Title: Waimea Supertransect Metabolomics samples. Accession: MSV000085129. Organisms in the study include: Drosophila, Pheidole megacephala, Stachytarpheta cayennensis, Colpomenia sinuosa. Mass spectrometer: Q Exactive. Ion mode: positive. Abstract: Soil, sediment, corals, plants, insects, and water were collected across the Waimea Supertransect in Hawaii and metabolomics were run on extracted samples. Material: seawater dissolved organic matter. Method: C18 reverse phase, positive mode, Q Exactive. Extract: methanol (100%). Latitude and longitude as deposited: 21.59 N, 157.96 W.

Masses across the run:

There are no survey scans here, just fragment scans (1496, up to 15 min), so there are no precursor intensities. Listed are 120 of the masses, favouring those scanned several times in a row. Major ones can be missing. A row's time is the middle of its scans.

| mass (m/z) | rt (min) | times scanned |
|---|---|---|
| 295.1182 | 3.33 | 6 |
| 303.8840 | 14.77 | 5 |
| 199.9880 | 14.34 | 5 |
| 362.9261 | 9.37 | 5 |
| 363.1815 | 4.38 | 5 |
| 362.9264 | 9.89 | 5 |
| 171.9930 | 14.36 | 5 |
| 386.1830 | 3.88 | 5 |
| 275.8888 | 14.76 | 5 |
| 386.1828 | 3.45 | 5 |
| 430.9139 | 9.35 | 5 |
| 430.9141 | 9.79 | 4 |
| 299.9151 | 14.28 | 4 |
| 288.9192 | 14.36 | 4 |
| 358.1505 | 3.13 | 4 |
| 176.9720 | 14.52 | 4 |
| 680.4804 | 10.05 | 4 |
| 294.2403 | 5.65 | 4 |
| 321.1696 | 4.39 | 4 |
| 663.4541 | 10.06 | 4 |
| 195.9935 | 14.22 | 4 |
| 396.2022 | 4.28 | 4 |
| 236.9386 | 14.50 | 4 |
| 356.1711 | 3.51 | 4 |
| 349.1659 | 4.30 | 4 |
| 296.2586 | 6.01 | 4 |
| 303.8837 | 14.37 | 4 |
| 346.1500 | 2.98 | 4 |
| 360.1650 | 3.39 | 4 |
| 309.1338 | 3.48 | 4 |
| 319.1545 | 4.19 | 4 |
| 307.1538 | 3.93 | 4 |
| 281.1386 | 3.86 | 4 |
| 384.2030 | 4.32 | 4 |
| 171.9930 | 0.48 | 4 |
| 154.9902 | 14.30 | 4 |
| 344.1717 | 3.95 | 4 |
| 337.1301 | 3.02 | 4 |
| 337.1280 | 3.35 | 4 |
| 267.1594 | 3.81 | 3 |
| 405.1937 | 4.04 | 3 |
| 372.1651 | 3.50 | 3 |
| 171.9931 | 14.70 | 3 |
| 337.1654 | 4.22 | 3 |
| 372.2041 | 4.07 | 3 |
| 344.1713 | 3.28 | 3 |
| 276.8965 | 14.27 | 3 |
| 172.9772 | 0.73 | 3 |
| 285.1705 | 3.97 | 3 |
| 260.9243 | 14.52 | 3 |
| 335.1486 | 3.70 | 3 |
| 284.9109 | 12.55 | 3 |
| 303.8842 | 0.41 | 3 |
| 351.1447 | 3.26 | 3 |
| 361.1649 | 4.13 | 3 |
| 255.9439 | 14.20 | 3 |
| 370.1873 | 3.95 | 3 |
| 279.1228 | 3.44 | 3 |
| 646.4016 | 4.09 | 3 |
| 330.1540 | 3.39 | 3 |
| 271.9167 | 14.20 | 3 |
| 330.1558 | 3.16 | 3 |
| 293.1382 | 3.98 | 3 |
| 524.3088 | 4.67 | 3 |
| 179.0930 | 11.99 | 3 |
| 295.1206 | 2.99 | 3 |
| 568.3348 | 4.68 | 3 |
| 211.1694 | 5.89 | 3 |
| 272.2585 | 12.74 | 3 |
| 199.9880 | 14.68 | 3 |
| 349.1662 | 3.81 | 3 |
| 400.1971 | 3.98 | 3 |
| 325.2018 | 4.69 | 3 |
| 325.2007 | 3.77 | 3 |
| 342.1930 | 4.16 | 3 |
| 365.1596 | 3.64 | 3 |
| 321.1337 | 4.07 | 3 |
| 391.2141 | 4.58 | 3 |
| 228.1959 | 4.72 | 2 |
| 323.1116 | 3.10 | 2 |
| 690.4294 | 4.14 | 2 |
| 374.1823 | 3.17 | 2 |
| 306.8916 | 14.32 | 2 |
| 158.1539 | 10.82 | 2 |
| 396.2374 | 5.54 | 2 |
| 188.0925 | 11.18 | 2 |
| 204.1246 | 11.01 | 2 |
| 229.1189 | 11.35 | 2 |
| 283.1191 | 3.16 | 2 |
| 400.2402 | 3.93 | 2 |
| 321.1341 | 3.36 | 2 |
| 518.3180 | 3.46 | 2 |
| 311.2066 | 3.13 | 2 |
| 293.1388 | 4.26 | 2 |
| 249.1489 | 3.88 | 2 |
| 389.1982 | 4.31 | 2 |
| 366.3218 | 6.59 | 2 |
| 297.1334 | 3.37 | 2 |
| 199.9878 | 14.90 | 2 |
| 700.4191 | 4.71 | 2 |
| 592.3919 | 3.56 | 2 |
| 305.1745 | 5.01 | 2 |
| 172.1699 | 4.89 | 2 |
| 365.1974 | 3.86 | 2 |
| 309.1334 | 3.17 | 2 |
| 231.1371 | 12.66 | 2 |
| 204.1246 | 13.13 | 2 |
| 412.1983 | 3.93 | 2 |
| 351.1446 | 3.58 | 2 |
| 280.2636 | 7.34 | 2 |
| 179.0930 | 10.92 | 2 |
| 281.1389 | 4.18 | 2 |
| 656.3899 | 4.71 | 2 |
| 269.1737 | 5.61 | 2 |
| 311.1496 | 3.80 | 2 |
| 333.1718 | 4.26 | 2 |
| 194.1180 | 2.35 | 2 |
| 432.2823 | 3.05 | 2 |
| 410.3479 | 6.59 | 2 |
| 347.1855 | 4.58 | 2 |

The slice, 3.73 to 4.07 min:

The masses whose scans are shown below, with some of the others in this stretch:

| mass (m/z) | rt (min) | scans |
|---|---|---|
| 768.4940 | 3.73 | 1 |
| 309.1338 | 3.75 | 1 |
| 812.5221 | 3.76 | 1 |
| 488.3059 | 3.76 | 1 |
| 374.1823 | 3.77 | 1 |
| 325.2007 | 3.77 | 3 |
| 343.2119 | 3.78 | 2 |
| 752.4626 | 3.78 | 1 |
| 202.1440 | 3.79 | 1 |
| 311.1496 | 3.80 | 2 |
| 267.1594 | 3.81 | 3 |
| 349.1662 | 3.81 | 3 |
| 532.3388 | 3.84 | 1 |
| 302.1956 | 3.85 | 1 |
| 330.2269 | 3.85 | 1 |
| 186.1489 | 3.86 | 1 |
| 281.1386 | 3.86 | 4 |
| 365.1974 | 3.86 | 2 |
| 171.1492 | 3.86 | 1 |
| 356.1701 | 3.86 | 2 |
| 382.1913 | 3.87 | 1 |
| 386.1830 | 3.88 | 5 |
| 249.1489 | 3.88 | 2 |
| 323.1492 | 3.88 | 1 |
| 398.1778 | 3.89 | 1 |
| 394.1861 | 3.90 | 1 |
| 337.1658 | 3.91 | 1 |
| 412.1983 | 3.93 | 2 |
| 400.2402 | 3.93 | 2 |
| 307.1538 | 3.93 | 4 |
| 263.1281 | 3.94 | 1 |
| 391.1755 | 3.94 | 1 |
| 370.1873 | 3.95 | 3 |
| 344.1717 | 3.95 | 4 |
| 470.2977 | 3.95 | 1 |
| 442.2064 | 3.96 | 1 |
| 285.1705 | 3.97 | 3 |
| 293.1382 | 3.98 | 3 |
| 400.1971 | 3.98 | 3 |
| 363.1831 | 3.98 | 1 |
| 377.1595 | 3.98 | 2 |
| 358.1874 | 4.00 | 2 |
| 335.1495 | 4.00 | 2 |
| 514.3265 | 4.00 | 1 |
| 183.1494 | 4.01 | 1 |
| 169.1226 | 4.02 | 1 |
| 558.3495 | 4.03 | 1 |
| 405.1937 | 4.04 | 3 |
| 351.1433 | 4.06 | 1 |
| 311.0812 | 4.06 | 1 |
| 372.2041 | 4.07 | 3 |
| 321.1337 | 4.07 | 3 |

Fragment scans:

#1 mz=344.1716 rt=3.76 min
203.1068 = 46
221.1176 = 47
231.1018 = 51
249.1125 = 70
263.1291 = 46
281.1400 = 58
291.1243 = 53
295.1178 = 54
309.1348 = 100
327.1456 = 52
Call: Ion C16H26NO7+, likely [M+NH4]+ of C16H22O7; structure open.
Peaks: 203.1068 = C13H15O2+; 221.1176 = C13H17O3+; 231.1018 = C14H15O3+; 249.1125 = C14H17O4+; 263.1291 = C15H19O4+; 281.1400 = C15H21O5+ loss of CH5NO2; 291.1243 = C16H19O5+ loss of 2 H2O + NH3; 295.1178 = C15H19O6+; 309.1348 = C16H21O6+ loss of H2O + NH3; 327.1456 = C16H23O7+ loss of NH3

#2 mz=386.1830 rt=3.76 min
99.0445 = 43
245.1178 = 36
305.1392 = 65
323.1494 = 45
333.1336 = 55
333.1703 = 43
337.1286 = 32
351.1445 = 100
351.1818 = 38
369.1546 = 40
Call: Ion C18H28NO8+, likely [M+NH4]+ of C18H24O8; structure open.
Peaks: 99.0445 = C5H7O2+; 245.1178 = C15H17O3+; 305.1392 = C17H21O5+; 323.1494 = C17H23O6+ loss of CH5NO2; 333.1336 = C18H21O6+ loss of 2 H2O + NH3; 337.1286 = C17H21O7+; 351.1445 = C18H23O7+ loss of H2O + NH3; 369.1546 = C18H25O8+ loss of NH3

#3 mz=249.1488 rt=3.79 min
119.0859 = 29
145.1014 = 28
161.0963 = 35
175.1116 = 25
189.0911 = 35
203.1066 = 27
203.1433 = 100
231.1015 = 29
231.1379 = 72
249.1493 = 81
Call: Composition C15H21O3+; not identified further. Likely class: Prenol lipids.
Peaks: 119.0859 = C9H11+; 145.1014 = C11H13+; 161.0963 = C11H13O+ loss of C4H8O2; 175.1116 = C12H15O+ loss of C3H6O2; 189.0911 = C12H13O2+ loss of C3H8O; 203.1066 = C13H15O2+ loss of C2H6O; 203.1433 = C14H19O+ loss of CH2O2; 231.1379 = C15H19O2+ loss of H2O; 249.1493 = C15H21O3+ precursor

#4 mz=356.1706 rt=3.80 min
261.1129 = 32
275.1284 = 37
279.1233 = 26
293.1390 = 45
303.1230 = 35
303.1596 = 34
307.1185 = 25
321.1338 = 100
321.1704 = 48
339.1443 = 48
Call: Ion C17H26NO7+, likely [M+NH4]+ of C17H22O7; structure open.
Peaks: 261.1129 = C15H17O4+; 275.1284 = C16H19O4+; 279.1233 = C15H19O5+ loss of C2H7NO2; 293.1390 = C16H21O5+ loss of CH5NO2; 303.1230 = C17H19O5+ loss of 2 H2O + NH3; 307.1185 = C16H19O6+; 321.1338 = C17H21O6+ loss of H2O + NH3; 339.1443 = C17H23O7+ loss of NH3

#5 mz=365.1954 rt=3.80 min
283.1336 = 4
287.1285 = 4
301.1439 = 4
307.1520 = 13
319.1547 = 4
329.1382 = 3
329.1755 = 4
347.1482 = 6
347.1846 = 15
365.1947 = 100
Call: Precursor loses 2 H2O to 329.1755, C2H6O to 319.1547.

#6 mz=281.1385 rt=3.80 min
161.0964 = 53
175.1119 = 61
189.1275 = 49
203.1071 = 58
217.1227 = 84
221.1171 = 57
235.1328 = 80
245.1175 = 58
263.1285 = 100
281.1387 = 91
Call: Composition C15H21O5+; not identified further.
Peaks: 161.0964 = C11H13O+; 175.1119 = C12H15O+; 189.1275 = C13H17O+ loss of C2H4O4; 203.1071 = C13H15O2+ loss of C2H6O3; 217.1227 = C14H17O2+ loss of CH2O2 + H2O; 221.1171 = C13H17O3+ loss of C2H4O2; 235.1328 = C14H19O3+ loss of CH2O2; 245.1175 = C15H17O3+ loss of 2 H2O; 263.1285 = C15H19O4+ loss of H2O; 281.1387 = C15H21O5+ precursor

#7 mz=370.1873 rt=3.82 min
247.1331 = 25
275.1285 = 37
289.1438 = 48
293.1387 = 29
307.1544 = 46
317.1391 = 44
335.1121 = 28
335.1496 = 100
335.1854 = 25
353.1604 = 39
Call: Likely calcium adduct ion: CaC17H32NO5+.

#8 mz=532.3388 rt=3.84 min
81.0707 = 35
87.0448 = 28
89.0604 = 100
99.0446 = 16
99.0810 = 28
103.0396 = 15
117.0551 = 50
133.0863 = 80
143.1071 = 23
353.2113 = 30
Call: Tentative formulas, best first: C29H46N3O6+ 0.81. If C29H46N3O6+: fragment formulas: 143.1071 C8H15O2+, 117.0551 C5H9O3+, 103.0396 C4H7O3+, 99.0810 C6H11O+, 99.0446 C5H7O2+, 87.0448 C4H7O2+, 81.0707 C6H9+.

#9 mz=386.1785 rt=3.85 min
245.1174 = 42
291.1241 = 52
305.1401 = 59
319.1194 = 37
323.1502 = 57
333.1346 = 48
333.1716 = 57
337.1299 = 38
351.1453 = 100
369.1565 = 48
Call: Ion C18H28NO8+, likely [M+NH4]+ of C18H24O8; structure open.
Peaks: 245.1174 = C15H17O3+; 291.1241 = C16H19O5+; 305.1401 = C17H21O5+; 319.1194 = C17H19O6+; 323.1502 = C17H23O6+ loss of CH5NO2; 333.1346 = C18H21O6+ loss of 2 H2O + NH3; 337.1299 = C17H21O7+; 351.1453 = C18H23O7+ loss of H2O + NH3; 369.1565 = C18H25O8+ loss of NH3

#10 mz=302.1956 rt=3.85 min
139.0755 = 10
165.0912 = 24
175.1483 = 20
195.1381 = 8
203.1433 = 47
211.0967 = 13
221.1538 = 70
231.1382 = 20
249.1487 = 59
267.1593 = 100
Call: Ion C15H28NO5+, likely [M+NH4]+ of C15H24O5; structure open.
Peaks: 139.0755 = C8H11O2+; 165.0912 = C10H13O2+; 175.1483 = C13H19+; 195.1381 = C12H19O2+; 203.1433 = C14H19O+; 221.1538 = C14H21O2+; 231.1382 = C15H19O2+; 249.1487 = C15H21O3+ loss of 2 H2O + NH3; 267.1593 = C15H23O4+ loss of H2O + NH3

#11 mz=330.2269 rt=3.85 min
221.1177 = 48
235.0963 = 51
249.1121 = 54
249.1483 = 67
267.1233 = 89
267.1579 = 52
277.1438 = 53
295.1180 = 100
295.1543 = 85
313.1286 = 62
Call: Composition C17H32NO5+; not identified further. A better scan would help confirm this. Much of the strong signal is not assigned to this ion.

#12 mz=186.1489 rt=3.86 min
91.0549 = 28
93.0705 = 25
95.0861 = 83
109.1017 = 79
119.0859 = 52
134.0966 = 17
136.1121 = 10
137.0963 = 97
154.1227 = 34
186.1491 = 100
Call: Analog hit: gabapentin | NCC1(CC(=O)O)CCCCC1 | [M+H]+ | delta +14.0157 | +CH2. That gives C10H19NO2 ([M+H]+). The link is tentative.
Peaks: 91.0549 = C7H7+; 93.0705 = C7H9+; 95.0861 = C7H11+ loss of C3H9NO2; 109.1017 = C8H13+ loss of C2H7NO2; 119.0859 = C9H11+; 136.1121 = C9H14N+; 137.0963 = C9H13O+; 154.1227 = C9H16NO+ loss of CH4O; 186.1491 = C10H20NO2+ precursor

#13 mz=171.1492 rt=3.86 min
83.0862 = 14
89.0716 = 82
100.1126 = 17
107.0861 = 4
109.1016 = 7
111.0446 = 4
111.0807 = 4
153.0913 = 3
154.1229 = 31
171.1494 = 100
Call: Ion C9H19N2O+, likely [M+H]+ of C9H18N2O; structure open.
Chance of each structure for C9H18N2O [M+H]+: 2-amino-N-cyclohexylpropanamide, CC(N)C(=O)NC1CCCCC1: 9%; 3-amino-N-cyclohexylpropanamide, NCCC(=O)NC1CCCCC1: 5%; 3-(cyclohexylamino)propanamide, NC(=O)CCNC1CCCCC1: 4%; not listed: 82%
Peaks: 83.0862 = C6H11+ loss of C3H8N2O; 89.0716 = C3H9N2O+ loss of C6H10; 100.1126 = C6H14N+ loss of C3H5NO; 107.0861 = C8H11+; 109.1016 = C8H13+ loss of CH6N2O; 111.0807 = C7H11O+ loss of C2H8N2; 154.1229 = C9H16NO+ loss of NH3; 171.1494 = C9H19N2O+ precursor

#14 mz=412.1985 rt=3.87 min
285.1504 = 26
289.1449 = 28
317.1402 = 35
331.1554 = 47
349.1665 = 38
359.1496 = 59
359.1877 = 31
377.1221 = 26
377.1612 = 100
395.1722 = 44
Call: Ion C20H30NO8+, likely [M+NH4]+ of C20H26O8; structure open. A better scan would help confirm this.
Peaks: 285.1504 = C18H21O3+; 289.1449 = C17H21O4+; 317.1402 = C18H21O5+; 331.1554 = C19H23O5+; 349.1665 = C19H25O6+ loss of CH5NO2; 359.1496 = C20H23O6+ loss of 2 H2O + NH3; 377.1612 = C20H25O7+ loss of H2O + NH3; 395.1722 = C20H27O8+ loss of NH3

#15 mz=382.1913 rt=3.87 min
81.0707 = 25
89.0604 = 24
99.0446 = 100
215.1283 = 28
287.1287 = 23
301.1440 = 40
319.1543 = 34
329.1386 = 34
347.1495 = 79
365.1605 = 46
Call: Small ions: 99.0446 C5H7O2+, 89.0604 C4H9O2+, 81.0707 C6H9+. Possible markers: 89.0604 (polyethylene glycol unit).

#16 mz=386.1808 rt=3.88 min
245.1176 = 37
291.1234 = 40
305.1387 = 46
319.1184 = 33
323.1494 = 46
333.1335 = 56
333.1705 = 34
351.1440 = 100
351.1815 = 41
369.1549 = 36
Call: Ion C18H28NO8+, likely [M+NH4]+ of C18H24O8; structure open.
Peaks: 245.1176 = C15H17O3+; 291.1234 = C16H19O5+; 305.1387 = C17H21O5+; 319.1184 = C17H19O6+; 323.1494 = C17H23O6+ loss of CH5NO2; 333.1335 = C18H21O6+ loss of 2 H2O + NH3; 351.1440 = C18H23O7+ loss of H2O + NH3; 369.1549 = C18H25O8+ loss of NH3

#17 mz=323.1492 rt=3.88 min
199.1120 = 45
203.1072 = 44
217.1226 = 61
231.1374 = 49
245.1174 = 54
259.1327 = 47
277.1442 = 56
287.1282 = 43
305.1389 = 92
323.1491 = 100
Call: Composition C17H23O6+; not identified further.
Peaks: 199.1120 = C14H15O+; 203.1072 = C13H15O2+; 217.1226 = C14H17O2+; 245.1174 = C15H17O3+ loss of C2H6O3; 259.1327 = C16H19O3+ loss of CH2O2 + H2O; 277.1442 = C16H21O4+ loss of CH2O2; 287.1282 = C17H19O4+ loss of 2 H2O; 305.1389 = C17H21O5+ loss of H2O; 323.1491 = C17H23O6+ precursor

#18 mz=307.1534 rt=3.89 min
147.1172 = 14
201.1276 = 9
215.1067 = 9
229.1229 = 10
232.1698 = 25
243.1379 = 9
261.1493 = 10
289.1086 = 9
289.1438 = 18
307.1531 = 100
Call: Precursor loses H2O to 289.1438, CH2O2 to 261.1493, CH2O2 + H2O to 243.1379. Small ions: 147.1172 C11H15+.

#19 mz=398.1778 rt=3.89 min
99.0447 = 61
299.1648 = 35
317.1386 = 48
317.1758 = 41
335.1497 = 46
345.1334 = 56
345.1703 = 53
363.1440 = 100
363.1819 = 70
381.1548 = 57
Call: Small ions: 99.0447 C5H7O2+.

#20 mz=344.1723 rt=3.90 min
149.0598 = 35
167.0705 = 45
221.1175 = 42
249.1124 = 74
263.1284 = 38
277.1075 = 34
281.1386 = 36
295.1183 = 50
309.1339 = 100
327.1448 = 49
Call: Ion C16H26NO7+, likely [M+NH4]+ of C16H22O7; structure open.
Peaks: 149.0598 = C9H9O2+; 167.0705 = C9H11O3+; 221.1175 = C13H17O3+; 249.1124 = C14H17O4+; 263.1284 = C15H19O4+; 277.1075 = C15H17O5+; 281.1386 = C15H21O5+ loss of CH5NO2; 295.1183 = C15H19O6+; 309.1339 = C16H21O6+ loss of H2O + NH3; 327.1448 = C16H23O7+ loss of NH3

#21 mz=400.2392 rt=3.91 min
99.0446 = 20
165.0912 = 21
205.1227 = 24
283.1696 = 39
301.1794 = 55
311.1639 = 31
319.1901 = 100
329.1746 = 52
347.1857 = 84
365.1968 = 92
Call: Small ions: 99.0446 C5H7O2+.

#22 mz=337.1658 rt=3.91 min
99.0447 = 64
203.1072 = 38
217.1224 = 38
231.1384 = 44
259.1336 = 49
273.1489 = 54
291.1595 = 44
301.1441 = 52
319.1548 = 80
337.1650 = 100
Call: Best ion formula, uncertain: C18H25O6+.
Peaks: 99.0447 = C5H7O2+; 203.1072 = C13H15O2+; 217.1224 = C14H17O2+; 231.1384 = C15H19O2+; 259.1336 = C16H19O3+ loss of C2H6O3; 273.1489 = C17H21O3+ loss of CH2O2 + H2O; 291.1595 = C17H23O4+ loss of CH2O2; 301.1441 = C18H21O4+ loss of 2 H2O; 319.1548 = C18H23O5+ loss of H2O; 337.1650 = C18H25O6+ precursor

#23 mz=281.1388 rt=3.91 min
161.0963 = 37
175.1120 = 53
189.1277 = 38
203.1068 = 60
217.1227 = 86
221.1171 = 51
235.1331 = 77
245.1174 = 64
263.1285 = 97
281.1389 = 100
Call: Composition C15H21O5+; not identified further.
Peaks: 161.0963 = C11H13O+; 175.1120 = C12H15O+; 189.1277 = C13H17O+ loss of C2H4O4; 203.1068 = C13H15O2+ loss of C2H6O3; 217.1227 = C14H17O2+ loss of CH2O2 + H2O; 221.1171 = C13H17O3+ loss of C2H4O2; 235.1331 = C14H19O3+ loss of CH2O2; 245.1174 = C15H17O3+ loss of 2 H2O; 263.1285 = C15H19O4+ loss of H2O; 281.1389 = C15H21O5+ precursor

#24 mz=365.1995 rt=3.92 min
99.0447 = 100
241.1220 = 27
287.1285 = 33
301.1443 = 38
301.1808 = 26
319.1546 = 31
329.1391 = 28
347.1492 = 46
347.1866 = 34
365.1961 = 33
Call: Small ions: 99.0447 C5H7O2+.

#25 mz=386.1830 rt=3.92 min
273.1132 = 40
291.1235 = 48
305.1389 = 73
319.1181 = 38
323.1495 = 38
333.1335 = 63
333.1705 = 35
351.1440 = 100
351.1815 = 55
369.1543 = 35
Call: Ion C18H28NO8+, likely [M+NH4]+ of C18H24O8; structure open.
Peaks: 273.1132 = C16H17O4+; 291.1235 = C16H19O5+; 305.1389 = C17H21O5+; 319.1181 = C17H19O6+; 323.1495 = C17H23O6+ loss of CH5NO2; 333.1335 = C18H21O6+ loss of 2 H2O + NH3; 351.1440 = C18H23O7+ loss of H2O + NH3; 369.1543 = C18H25O8+ loss of NH3

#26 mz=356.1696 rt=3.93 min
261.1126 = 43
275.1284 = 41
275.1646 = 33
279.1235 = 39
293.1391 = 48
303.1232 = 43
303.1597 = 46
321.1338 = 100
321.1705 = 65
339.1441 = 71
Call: Ion C17H26NO7+, likely [M+NH4]+ of C17H22O7; structure open.
Peaks: 261.1126 = C15H17O4+; 275.1284 = C16H19O4+; 279.1235 = C15H19O5+ loss of C2H7NO2; 293.1391 = C16H21O5+ loss of CH5NO2; 303.1232 = C17H19O5+ loss of 2 H2O + NH3; 321.1338 = C17H21O6+ loss of H2O + NH3; 339.1441 = C17H23O7+ loss of NH3

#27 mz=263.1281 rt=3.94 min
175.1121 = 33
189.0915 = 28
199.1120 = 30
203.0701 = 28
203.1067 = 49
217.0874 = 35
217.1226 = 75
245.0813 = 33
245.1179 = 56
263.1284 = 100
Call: Composition C15H19O4+; not identified further.
Peaks: 175.1121 = C12H15O+ loss of C3H4O3; 189.0915 = C12H13O2+ loss of C3H6O2; 199.1120 = C14H15O+ loss of CH2O2 + H2O; 203.0701 = C12H11O3+ loss of C3H8O; 203.1067 = C13H15O2+ loss of C2H4O2; 217.0874 = C13H13O3+ loss of C2H6O; 217.1226 = C14H17O2+ loss of CH2O2; 245.1179 = C15H17O3+ loss of H2O; 263.1284 = C15H19O4+ precursor

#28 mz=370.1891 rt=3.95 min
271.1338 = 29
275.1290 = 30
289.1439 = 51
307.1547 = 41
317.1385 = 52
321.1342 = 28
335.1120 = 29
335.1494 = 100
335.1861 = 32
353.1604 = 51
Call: Likely calcium adduct ion: CaC17H32NO5+.

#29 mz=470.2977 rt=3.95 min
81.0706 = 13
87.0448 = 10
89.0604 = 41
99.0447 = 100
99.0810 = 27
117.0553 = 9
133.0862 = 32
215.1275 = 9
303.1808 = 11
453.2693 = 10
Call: Ion C21H44NO10+, likely [M+NH4]+ of C21H40O10; structure open.
Peaks: 81.0706 = C6H9+; 87.0448 = C4H7O2+; 89.0604 = C4H9O2+; 99.0447 = C5H7O2+; 99.0810 = C6H11O+; 117.0553 = C5H9O3+; 133.0862 = C6H13O3+; 215.1275 = C11H19O4+; 453.2693 = C21H41O10+ loss of NH3

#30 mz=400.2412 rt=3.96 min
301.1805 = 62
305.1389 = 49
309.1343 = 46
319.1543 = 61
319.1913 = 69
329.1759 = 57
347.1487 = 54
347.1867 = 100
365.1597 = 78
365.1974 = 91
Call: Unassigned.

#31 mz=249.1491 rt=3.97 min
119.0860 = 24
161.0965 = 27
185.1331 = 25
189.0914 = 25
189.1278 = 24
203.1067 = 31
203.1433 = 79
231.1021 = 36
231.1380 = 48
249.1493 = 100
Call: Ion C15H21O3+, likely [M+H]+ of C15H20O3; structure open. Likely class: Prenol lipids.
Peaks: 119.0860 = C9H11+; 161.0965 = C11H13O+ loss of C4H8O2; 185.1331 = C14H17+ loss of CH2O2 + H2O; 189.0914 = C12H13O2+ loss of C3H8O; 189.1278 = C13H17O+ loss of C2H4O2; 203.1067 = C13H15O2+ loss of C2H6O; 203.1433 = C14H19O+ loss of CH2O2; 231.1380 = C15H19O2+ loss of H2O; 249.1493 = C15H21O3+ precursor

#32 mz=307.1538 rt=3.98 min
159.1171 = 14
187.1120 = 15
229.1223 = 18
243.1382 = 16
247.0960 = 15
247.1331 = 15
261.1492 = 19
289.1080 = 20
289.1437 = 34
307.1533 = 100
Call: Ion C17H23O5+, likely [M+H]+ of C17H22O5; structure open.
Chance of each structure for C17H22O5 [M+H]+: Tenulin, CC1CC2OC(=O)C3(C)C2C(OC3(C)O)C2(C)C(=O)C=CC12: 19%; not listed: 81%
Peaks: 159.1171 = C12H15+; 187.1120 = C13H15O+; 229.1223 = C15H17O2+ loss of C2H6O3; 243.1382 = C16H19O2+ loss of CH2O2 + H2O; 247.1331 = C15H19O3+ loss of C2H4O2; 261.1492 = C16H21O3+ loss of CH2O2; 289.1437 = C17H21O4+ loss of H2O; 307.1533 = C17H23O5+ precursor

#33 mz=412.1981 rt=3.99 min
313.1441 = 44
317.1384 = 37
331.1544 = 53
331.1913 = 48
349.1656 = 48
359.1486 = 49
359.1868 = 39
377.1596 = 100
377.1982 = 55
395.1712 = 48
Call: Ion C20H30NO8+, likely [M+NH4]+ of C20H26O8; structure open.
Peaks: 313.1441 = C19H21O4+; 317.1384 = C18H21O5+; 331.1544 = C19H23O5+; 349.1656 = C19H25O6+ loss of CH5NO2; 359.1486 = C20H23O6+ loss of 2 H2O + NH3; 377.1596 = C20H25O7+ loss of H2O + NH3; 395.1712 = C20H27O8+ loss of NH3

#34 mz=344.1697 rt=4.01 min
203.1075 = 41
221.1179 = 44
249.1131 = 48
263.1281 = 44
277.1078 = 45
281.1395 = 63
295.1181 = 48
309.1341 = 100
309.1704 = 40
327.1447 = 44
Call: Ion C16H26NO7+, likely [M+NH4]+ of C16H22O7; structure open.
Peaks: 203.1075 = C13H15O2+; 221.1179 = C13H17O3+; 249.1131 = C14H17O4+; 263.1281 = C15H19O4+; 277.1078 = C15H17O5+; 281.1395 = C15H21O5+ loss of CH5NO2; 295.1181 = C15H19O6+; 309.1341 = C16H21O6+ loss of H2O + NH3; 327.1447 = C16H23O7+ loss of NH3

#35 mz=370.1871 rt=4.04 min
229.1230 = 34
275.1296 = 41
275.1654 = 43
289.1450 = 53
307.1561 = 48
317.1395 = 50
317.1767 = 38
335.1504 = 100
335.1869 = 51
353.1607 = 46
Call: Ion C18H28NO7+, likely [M+NH4]+ of C18H24O7; structure open.
Peaks: 229.1230 = C15H17O2+; 275.1296 = C16H19O4+; 275.1654 = C17H23O3+ loss of CH5NO4; 289.1450 = C17H21O4+; 307.1561 = C17H23O5+ loss of CH5NO2; 317.1395 = C18H21O5+ loss of 2 H2O + NH3; 335.1504 = C18H23O6+ loss of H2O + NH3; 353.1607 = C18H25O7+ loss of NH3

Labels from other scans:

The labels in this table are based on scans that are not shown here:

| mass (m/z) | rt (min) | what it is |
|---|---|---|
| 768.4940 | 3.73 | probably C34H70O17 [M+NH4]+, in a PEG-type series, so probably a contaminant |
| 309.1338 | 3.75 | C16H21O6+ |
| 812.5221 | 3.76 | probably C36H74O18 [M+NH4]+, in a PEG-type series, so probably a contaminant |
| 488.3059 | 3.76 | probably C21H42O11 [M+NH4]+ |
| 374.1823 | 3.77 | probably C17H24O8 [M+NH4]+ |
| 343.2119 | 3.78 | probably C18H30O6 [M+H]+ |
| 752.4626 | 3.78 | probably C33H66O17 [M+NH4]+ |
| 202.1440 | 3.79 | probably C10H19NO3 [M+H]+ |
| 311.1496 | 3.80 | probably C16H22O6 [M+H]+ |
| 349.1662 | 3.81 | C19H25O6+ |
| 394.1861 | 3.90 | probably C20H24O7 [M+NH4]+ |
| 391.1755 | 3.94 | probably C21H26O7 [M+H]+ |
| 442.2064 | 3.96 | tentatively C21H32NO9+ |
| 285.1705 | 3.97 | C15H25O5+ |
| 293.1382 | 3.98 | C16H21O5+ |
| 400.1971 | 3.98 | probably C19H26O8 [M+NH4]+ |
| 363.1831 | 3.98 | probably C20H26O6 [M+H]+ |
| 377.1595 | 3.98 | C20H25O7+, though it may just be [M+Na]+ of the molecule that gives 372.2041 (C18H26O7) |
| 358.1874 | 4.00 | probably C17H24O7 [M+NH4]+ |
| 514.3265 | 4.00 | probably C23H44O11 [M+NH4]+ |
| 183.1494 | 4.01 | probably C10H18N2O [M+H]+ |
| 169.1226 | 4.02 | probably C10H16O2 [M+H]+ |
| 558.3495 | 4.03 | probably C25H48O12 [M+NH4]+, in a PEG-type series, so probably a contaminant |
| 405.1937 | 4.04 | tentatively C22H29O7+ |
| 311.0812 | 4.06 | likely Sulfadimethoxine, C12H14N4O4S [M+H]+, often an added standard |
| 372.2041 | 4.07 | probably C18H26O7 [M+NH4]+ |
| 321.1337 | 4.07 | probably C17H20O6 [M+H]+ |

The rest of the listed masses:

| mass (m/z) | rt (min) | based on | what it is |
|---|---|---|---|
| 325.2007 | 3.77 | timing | probably [M+H-H2O]+ of the molecule that gives 343.2119 (C18H30O6) |
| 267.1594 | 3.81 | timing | probably [M+H-H2O]+ of the molecule that gives 302.1956 (C15H24O5) |
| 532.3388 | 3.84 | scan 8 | unlabelled |
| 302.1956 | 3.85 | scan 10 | probably C15H24O5 [M+NH4]+ |
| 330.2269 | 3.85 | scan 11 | probably C17H32NO5+ (the spectrum may be mixed) |
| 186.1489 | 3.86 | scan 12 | probably C10H19NO2 [M+H]+ |
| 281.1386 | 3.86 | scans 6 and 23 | C15H21O5+ |
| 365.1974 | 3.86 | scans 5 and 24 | unlabelled |
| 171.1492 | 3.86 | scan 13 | probably C9H18N2O [M+H]+ |
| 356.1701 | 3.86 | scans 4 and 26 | probably C17H22O7 [M+NH4]+ |
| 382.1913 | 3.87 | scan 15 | unlabelled |
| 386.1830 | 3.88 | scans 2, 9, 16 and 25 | probably C18H24O8 [M+NH4]+ |
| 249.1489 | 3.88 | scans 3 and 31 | probably C15H20O3 [M+H]+ |
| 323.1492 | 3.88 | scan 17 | C17H23O6+ |
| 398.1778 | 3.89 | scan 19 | unlabelled |
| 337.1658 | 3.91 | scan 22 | tentatively C18H25O6+ |
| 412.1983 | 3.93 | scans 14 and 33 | probably C20H26O8 [M+NH4]+ |
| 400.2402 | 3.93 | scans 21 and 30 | unlabelled |
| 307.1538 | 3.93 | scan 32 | probably C17H22O5 [M+H]+ |
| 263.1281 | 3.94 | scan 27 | C15H19O4+ |
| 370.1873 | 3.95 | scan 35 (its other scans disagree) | probably C18H24O7 [M+NH4]+ |
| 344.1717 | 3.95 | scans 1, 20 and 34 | probably C16H22O7 [M+NH4]+ |
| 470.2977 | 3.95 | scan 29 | probably C21H40O10 [M+NH4]+ |
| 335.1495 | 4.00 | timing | probably [M+H-H2O]+ of the molecule that gives 370.1873 (C18H24O7) |
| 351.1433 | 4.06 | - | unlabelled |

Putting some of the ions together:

- At 3.78 min, 2 masses probably come from one molecule, C18H30O6: 343.2119 [M+H]+ and 325.2007 [M+H-H2O]+.
- At 3.85 min, 2 masses probably come from one molecule, C15H24O5: 302.1956 [M+NH4]+ and 267.1594 [M+H-H2O]+.
- At 3.95 min, 2 masses probably come from one molecule, C18H24O7: 370.1873 [M+NH4]+ and 335.1495 [M+H-H2O]+.